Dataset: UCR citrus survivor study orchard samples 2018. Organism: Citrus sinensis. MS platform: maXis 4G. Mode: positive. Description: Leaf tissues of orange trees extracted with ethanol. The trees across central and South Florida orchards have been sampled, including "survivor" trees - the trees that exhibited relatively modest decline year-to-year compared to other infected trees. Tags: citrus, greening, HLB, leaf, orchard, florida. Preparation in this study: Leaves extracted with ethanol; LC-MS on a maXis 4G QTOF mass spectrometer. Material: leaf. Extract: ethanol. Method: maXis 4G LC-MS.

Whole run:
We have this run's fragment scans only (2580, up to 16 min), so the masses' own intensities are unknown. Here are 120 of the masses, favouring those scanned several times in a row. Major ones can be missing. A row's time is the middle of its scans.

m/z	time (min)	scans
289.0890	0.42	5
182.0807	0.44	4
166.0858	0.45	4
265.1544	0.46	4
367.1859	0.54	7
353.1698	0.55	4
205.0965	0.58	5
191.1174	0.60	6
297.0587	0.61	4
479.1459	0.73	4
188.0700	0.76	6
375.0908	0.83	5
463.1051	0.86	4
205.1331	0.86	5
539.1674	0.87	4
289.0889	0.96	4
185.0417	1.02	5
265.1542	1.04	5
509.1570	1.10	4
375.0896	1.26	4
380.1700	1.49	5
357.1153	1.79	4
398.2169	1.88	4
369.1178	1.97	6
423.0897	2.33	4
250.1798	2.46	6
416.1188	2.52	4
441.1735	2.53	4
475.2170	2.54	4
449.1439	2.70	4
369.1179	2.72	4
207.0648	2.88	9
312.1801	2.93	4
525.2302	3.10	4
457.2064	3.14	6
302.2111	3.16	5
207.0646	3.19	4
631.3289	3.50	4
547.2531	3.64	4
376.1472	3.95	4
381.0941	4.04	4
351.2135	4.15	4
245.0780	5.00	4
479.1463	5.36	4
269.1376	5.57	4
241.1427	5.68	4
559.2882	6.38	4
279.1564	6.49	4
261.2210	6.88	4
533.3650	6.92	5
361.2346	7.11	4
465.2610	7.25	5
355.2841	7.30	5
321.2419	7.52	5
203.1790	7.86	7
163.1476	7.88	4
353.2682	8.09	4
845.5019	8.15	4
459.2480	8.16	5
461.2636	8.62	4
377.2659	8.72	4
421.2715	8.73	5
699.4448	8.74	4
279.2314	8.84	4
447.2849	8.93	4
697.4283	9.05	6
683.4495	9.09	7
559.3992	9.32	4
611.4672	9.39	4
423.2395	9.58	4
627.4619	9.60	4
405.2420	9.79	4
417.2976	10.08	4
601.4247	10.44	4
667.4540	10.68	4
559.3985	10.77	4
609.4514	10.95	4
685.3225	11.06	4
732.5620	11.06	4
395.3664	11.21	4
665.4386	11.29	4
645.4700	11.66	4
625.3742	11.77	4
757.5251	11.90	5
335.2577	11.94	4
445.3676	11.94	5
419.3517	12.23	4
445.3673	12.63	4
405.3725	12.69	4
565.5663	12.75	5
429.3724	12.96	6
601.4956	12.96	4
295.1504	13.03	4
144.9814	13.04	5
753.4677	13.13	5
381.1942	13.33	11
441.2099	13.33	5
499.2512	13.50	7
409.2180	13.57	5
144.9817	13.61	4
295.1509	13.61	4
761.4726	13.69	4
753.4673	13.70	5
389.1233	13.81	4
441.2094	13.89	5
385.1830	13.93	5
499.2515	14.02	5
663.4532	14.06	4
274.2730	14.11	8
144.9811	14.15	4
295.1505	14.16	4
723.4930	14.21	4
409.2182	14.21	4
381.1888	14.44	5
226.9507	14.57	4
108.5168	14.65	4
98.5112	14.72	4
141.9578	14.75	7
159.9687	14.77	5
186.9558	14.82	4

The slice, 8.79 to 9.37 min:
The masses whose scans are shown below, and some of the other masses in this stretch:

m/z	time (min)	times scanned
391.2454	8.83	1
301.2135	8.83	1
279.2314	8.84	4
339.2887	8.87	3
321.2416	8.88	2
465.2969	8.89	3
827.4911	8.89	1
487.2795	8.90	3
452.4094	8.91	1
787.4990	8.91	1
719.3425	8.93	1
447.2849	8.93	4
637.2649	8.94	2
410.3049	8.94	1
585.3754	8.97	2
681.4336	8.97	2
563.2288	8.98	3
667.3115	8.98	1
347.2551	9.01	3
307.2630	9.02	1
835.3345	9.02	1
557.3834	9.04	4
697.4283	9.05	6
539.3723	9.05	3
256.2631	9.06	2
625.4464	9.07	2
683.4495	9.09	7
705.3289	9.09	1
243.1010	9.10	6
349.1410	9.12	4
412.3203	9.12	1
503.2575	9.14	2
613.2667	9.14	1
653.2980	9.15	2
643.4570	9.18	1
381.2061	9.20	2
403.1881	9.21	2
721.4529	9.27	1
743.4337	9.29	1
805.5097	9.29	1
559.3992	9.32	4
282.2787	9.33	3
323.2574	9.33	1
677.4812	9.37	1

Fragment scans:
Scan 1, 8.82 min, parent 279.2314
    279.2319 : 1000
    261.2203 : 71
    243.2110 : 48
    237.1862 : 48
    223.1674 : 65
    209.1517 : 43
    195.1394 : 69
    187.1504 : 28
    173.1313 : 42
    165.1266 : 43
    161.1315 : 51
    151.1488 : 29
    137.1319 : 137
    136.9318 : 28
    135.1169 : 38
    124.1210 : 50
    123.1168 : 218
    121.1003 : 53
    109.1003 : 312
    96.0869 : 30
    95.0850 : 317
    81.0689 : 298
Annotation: Likely the lipid FA 18:3 (C18H30O2, [M+H]+). Confidence 0.80.
Peaks:
  279.2319 C18H31O2+ precursor
  261.2203 C18H29O+ loss of H2O
  223.1674 C14H23O2+ loss of C4H8
  209.1517 C13H21O2+ loss of C5H10
  165.1266 C11H17O+
  161.1315 C12H17+
  137.1319 C10H17+
  135.1169 C10H15+
  123.1168 C9H15+
  121.1003 C9H13+
  109.1003 C8H13+
  95.0850 C7H11+
  81.0689 C6H9+

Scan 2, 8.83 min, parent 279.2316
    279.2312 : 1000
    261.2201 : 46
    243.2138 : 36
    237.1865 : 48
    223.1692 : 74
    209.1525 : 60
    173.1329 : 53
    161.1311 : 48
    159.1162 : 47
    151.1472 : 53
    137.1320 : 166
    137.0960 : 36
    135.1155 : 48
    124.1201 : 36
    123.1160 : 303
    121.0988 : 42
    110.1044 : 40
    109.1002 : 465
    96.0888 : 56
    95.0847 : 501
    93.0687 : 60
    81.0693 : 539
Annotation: Likely the lipid FA 18:3 (C18H30O2, [M+H]+). Confidence 0.81.
Peaks:
  279.2312 C18H31O2+ precursor
  261.2201 C18H29O+ loss of H2O
  223.1692 C14H23O2+ loss of C4H8
  209.1525 C13H21O2+ loss of C5H10
  161.1311 C12H17+
  151.1472 C11H19+
  137.1320 C10H17+
  137.0960 C9H13O+
  135.1155 C10H15+
  123.1160 C9H15+
  109.1002 C8H13+
  95.0847 C7H11+
  93.0687 C7H9+
  81.0693 C6H9+

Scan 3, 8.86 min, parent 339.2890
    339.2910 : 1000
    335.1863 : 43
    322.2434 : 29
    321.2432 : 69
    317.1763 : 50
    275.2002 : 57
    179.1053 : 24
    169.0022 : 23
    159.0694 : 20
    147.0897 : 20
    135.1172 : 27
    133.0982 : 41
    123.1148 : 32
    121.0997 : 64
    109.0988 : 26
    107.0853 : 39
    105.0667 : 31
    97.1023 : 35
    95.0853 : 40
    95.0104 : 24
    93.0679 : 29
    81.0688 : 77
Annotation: Small ions: 107.0853 C8H11+, 95.0853 C7H11+, 81.0688 C6H9+. No confident formula. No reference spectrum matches.

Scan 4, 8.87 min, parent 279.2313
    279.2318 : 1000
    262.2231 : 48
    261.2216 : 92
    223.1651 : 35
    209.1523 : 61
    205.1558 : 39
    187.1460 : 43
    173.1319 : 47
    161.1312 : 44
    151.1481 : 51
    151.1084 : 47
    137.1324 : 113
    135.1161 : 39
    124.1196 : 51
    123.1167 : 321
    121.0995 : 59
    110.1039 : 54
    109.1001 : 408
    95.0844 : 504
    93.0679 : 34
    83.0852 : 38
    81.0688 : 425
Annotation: The ion is C18H31O2+. Confidence 1.00.
Peaks:
  279.2318 C18H31O2+ precursor
  209.1523 C13H21O2+ loss of C5H10
  161.1312 C12H17+
  151.1481 C11H19+
  137.1324 C10H17+
  135.1161 C10H15+
  123.1167 C9H15+
  109.1001 C8H13+
  95.0844 C7H11+
  83.0852 C6H11+
  81.0688 C6H9+

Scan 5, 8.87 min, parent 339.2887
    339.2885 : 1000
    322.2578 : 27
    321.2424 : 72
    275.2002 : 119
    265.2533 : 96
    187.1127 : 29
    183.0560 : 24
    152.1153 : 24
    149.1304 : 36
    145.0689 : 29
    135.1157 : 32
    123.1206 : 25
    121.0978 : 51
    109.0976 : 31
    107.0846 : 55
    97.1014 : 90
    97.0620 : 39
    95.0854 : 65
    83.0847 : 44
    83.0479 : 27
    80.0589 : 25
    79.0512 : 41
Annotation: The ion is C21H39O3+.

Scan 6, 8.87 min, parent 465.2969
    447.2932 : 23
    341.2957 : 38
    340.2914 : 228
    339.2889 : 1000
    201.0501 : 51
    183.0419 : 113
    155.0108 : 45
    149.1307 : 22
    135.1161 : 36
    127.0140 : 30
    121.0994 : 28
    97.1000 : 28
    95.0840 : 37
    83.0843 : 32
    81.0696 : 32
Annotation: Ion C23H46O7P+, likely [M+H]+ of C23H45O7P; structure open. This ion alone may not settle the call. Confidence 0.72.
Peaks:
  339.2889 C21H39O3+
  183.0419 C5H12O5P+

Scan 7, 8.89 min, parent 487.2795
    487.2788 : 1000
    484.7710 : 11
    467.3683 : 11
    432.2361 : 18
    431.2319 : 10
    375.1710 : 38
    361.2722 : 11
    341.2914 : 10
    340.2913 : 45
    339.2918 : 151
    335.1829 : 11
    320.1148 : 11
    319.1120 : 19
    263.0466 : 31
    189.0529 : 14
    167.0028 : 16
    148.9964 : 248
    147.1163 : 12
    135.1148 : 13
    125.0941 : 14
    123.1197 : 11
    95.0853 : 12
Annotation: Elutes with scan 6, and together they fit one molecule, C23H45O7P, as [M+H]+ there and [M+Na]+ here. So this ion is probably C23H45NaO7P+.

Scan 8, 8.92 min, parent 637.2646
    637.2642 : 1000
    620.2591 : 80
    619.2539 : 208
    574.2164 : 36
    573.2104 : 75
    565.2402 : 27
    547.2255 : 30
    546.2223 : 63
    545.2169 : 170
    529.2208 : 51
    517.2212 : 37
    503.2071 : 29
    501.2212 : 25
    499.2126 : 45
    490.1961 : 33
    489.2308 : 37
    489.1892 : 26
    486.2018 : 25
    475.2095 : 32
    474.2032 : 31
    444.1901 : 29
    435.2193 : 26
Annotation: Best ion formula, uncertain: C36H37N4O7+. Confidence 0.51.
Peaks:
  637.2642 C36H37N4O7+ precursor
  619.2539 C36H35N4O6+ loss of H2O
  573.2104 C34H29N4O5+
  565.2402 C33H33N4O5+ loss of C3H4O2
  545.2169 C33H29N4O4+ loss of C3H8O3
  501.2212 C29H31N3O5+•
  490.1961 C27H28N3O6+
  474.2032 C32H28NO3+
  444.1901 C26H26N3O4+
  435.2193 C30H29NO2+•

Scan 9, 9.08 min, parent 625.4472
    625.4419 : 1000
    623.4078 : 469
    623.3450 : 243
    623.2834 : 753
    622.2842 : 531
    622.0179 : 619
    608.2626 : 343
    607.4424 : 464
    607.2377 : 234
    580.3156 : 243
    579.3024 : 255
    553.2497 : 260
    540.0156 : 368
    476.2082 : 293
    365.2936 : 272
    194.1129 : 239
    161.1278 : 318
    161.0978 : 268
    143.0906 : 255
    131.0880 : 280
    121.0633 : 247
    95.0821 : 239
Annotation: Best ion formula, uncertain: C39H61O6+. A better scan would help confirm this. Much of the strong signal is not assigned to this ion.

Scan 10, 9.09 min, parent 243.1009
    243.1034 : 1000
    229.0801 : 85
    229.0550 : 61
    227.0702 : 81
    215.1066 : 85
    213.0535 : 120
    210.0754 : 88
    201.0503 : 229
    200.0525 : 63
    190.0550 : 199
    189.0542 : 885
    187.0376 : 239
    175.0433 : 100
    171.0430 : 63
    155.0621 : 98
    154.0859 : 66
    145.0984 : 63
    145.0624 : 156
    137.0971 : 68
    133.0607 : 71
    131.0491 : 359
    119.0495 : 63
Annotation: Precursor loses C4H8 to 187.0376. Candidate ion formulas, none certain: C15H15O3+, score 0.84. Under C15H15O3+: peaks explained: 227.0702 C14H11O3+, 215.1066 C14H15O2+, 213.0535 C13H9O3+, 189.0542 C11H9O3+, 187.0376 C11H7O3+, 171.0430 C11H7O2+, 131.0491 C9H7O+, 119.0495 C8H7O+. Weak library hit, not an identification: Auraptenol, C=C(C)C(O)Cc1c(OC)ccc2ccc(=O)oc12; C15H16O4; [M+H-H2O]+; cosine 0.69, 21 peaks.

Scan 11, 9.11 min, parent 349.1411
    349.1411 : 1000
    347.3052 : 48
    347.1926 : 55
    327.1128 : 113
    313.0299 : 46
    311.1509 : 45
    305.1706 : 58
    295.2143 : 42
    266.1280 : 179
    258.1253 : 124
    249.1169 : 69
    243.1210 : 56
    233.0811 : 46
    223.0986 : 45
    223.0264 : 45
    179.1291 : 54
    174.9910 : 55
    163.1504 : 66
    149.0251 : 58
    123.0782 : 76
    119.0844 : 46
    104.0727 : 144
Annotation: Best ion formula, uncertain: C20H22NaO4+. A better scan would help confirm this.

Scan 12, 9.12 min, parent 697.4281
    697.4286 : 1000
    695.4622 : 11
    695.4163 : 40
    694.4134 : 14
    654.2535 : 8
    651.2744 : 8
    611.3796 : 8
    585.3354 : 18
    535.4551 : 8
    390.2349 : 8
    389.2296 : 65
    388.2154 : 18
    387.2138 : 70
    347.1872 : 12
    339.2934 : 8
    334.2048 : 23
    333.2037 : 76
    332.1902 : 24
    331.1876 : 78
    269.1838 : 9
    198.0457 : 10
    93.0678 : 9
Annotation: Best ion formula, uncertain: C39H62NaO9+. A better scan would help confirm this. Confidence 0.76.
Peaks:
  697.4286 C39H62NaO9+ precursor
  585.3354 C32H50NaO8+

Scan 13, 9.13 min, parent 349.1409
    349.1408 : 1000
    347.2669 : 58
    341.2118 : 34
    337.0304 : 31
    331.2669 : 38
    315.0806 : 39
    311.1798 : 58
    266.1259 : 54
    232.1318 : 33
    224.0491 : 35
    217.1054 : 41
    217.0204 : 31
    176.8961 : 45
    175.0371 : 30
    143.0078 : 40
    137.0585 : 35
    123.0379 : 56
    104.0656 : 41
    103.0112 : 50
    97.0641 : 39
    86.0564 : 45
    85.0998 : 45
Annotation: Best ion formula, uncertain: C20H22NaO4+. A better scan would help confirm this.

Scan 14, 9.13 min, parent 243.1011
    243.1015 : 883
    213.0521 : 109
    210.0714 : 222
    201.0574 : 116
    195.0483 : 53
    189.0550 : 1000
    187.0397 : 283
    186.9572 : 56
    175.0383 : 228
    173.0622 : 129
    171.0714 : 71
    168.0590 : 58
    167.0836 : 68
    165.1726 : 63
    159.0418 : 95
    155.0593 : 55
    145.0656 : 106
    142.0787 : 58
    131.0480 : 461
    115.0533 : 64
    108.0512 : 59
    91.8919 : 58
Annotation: Ion C15H15O3+, likely [M+H]+ of C15H14O3; structure open.

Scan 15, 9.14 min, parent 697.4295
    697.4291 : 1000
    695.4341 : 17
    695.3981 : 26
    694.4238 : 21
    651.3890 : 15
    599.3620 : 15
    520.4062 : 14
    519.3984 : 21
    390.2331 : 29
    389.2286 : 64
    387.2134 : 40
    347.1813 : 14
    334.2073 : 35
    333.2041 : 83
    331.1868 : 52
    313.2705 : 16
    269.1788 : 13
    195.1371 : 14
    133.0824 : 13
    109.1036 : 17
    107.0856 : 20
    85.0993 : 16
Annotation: Best ion formula, uncertain: C39H62NaO9+. A better scan would help confirm this.

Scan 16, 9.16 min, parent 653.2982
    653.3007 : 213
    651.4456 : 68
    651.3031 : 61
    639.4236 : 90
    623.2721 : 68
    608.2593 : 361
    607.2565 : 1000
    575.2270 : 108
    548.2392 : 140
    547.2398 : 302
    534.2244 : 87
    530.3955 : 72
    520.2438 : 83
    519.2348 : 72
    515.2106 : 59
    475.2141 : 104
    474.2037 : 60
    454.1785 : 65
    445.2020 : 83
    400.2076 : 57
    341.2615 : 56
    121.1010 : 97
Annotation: Best ion formula, uncertain: C37H41N4O7+. A better scan would help confirm this.

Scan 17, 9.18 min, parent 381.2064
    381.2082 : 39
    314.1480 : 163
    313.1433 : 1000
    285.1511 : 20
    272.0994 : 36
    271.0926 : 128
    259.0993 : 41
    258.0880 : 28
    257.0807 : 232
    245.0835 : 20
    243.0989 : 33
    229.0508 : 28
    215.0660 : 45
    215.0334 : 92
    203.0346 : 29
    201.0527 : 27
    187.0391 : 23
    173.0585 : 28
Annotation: Best ion formula, uncertain: C24H29O4+. A better scan would help confirm this. Confidence 0.80.
Peaks:
  381.2082 C24H29O4+ precursor
  313.1433 C19H21O4+ loss of C5H8
  257.0807 C15H13O4+
  215.0334 C12H7O4+

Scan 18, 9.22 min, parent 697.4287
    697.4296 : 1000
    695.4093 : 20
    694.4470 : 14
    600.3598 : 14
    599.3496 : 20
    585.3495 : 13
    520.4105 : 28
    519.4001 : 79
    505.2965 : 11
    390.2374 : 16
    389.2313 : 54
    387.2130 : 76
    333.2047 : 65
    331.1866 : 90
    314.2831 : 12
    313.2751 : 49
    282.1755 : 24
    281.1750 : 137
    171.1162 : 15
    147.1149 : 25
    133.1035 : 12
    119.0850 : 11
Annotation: Small ions: 171.1162 C13H15+, 119.0850 C9H11+. No confident formula. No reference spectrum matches.

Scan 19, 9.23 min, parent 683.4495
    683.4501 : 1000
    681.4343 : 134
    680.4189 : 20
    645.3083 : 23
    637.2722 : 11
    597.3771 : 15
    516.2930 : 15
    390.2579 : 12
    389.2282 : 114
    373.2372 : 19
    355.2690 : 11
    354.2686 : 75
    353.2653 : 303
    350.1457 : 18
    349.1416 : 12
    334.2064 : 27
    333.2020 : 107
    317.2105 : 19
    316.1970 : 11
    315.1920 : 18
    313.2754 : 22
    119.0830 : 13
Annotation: Ion C39H64NaO8+, likely [M+Na]+ of C39H64O8; structure open. Confidence 0.81.
Peaks:
  683.4501 C39H64NaO8+ precursor
  389.2282 C21H34NaO5+
  373.2372 C23H33O4+
  333.2020 C18H30NaO4+
  317.2105 C20H29O3+
  315.1920 C18H28NaO3+

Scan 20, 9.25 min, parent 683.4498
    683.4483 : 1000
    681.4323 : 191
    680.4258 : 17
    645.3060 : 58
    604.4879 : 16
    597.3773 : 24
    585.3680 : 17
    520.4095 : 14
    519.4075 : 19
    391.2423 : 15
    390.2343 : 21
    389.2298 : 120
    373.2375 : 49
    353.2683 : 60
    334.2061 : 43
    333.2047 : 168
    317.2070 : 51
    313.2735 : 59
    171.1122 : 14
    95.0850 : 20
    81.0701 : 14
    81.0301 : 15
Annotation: Ion C39H64NaO8+, likely [M+Na]+ of C39H64O8; structure open. A better scan would help confirm this. Confidence 0.80.
Peaks:
  683.4483 C39H64NaO8+ precursor
  391.2423 C21H36NaO5+
  373.2375 C23H33O4+
  353.2683 C21H37O4+
  333.2047 C20H29O4+
  317.2070 C18H30NaO3+
  313.2735 C19H37O3+
  95.0850 C7H11+
  81.0701 C6H9+
  81.0301 C3H6NaO+

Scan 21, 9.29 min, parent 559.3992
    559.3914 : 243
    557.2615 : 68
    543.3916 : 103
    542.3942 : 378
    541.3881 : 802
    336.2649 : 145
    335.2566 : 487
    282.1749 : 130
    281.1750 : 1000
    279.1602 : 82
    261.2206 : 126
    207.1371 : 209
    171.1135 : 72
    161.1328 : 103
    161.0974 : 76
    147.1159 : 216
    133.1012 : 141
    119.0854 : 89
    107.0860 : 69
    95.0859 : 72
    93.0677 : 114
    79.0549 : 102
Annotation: Best ion formula, uncertain: C34H55O6+. Confidence 0.77.
Peaks:
  559.3914 C34H55O6+ precursor
  541.3881 C34H53O5+ loss of H2O
  336.2649 C21H36O3+•
  335.2566 C21H35O3+
  261.2206 C18H29O+
  207.1371 C13H19O2+
  161.1328 C12H17+
  147.1159 C11H15+
  133.1012 C10H13+
  119.0854 C9H11+
  107.0860 C8H11+
  95.0859 C7H11+
  79.0549 C6H7+

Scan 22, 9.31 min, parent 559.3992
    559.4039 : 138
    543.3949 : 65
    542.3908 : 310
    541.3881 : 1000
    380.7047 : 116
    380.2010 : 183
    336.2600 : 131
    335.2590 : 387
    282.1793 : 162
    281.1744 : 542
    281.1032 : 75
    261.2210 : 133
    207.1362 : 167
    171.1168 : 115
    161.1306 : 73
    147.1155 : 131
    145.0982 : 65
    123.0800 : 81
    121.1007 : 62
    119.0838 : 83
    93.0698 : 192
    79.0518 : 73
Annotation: The ion is C34H55O6+. A better scan would help confirm this. Confidence 0.95.
Peaks:
  541.3881 C34H53O5+ loss of H2O
  281.1744 C16H25O4+
  261.2210 C18H29O+
  207.1362 C13H19O2+
  171.1168 C13H15+
  147.1155 C11H15+
  123.0800 C8H11O+
  121.1007 C9H13+
  93.0698 C7H9+

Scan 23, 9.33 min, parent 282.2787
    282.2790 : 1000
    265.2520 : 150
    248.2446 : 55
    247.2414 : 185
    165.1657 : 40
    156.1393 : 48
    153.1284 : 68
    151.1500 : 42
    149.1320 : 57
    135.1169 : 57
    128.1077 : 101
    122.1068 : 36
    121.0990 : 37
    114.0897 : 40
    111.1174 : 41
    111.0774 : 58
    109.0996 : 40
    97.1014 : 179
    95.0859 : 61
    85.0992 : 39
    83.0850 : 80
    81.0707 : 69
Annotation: The ion is C18H36NO+. A better scan would help confirm this.

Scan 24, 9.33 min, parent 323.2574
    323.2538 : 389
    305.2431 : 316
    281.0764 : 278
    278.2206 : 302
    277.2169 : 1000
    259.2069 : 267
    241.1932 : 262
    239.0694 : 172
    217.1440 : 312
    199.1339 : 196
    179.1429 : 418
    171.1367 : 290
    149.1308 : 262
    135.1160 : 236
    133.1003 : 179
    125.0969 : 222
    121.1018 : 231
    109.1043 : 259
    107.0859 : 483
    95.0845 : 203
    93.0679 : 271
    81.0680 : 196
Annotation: Ion C20H35O3+, likely [M+H]+ of C20H34O3; structure open.

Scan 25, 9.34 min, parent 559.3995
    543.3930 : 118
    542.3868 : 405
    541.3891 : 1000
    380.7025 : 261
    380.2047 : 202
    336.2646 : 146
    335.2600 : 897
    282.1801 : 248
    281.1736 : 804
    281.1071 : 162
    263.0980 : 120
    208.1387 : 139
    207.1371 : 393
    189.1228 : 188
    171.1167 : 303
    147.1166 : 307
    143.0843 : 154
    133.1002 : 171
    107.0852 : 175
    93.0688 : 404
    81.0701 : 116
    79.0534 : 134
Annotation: Best ion formula, uncertain: C34H55O6+. Confidence 0.77.
Peaks:
  541.3891 C34H53O5+ loss of H2O
  282.1801 C16H26O4+•
  281.1736 C16H25O4+
  207.1371 C13H19O2+
  171.1167 C13H15+
  147.1166 C11H15+
  143.0843 C11H11+
  133.1002 C10H13+
  107.0852 C8H11+
  93.0688 C7H9+
  81.0701 C6H9+
  79.0534 C6H7+

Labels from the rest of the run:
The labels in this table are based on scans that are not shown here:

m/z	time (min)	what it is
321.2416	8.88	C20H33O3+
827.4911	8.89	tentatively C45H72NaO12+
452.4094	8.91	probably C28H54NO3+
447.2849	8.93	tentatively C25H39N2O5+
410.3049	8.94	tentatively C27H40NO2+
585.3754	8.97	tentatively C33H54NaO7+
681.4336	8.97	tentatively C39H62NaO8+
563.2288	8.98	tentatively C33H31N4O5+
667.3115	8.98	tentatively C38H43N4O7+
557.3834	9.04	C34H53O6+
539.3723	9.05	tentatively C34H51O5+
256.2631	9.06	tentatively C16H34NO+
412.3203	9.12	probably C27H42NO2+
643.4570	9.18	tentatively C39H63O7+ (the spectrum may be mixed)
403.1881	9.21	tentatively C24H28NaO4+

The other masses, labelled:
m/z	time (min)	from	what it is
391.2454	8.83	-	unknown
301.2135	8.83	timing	probably [M+Na]+ of the molecule that gives 279.2314 (likely FA 18:3)
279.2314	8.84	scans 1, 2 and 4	likely FA 18:3, C18H30O2 [M+H]+
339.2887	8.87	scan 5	probably C21H39O3+
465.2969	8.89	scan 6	probably C23H45O7P [M+H]+
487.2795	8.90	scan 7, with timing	probably [M+Na]+ of the molecule that gives 465.2969 (C23H45O7P)
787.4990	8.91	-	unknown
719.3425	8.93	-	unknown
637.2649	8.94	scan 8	tentatively C36H37N4O7+
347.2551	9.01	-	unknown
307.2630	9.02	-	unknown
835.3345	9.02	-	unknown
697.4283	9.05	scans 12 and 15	tentatively C39H62NaO9+
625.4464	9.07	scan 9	tentatively C39H61O6+ (the spectrum may be mixed)
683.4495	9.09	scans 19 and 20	probably C39H64O8 [M+Na]+
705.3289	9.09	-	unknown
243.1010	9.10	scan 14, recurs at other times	probably C15H14O3 [M+H]+ (perhaps background, or a peak's tail)
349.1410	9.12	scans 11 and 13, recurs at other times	tentatively C20H22NaO4+ (perhaps background, or a peak's tail)
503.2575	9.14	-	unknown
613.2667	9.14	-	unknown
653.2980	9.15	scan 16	tentatively C37H41N4O7+
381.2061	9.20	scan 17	tentatively C24H29O4+
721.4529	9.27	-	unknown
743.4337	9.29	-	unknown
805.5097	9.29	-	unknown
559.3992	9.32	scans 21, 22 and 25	tentatively C34H55O6+
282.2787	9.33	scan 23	probably C18H36NO+
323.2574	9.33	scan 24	probably C20H34O3 [M+H]+
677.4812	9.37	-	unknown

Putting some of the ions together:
- At 8.84 min, 2 masses probably come from one molecule, likely FA 18:3 (C18H30O2): 279.2314 [M+H]+ and 301.2135 [M+Na]+.
- At 8.89 min, 2 masses probably come from one molecule, C23H45O7P: 465.2969 [M+H]+ and 487.2795 [M+Na]+.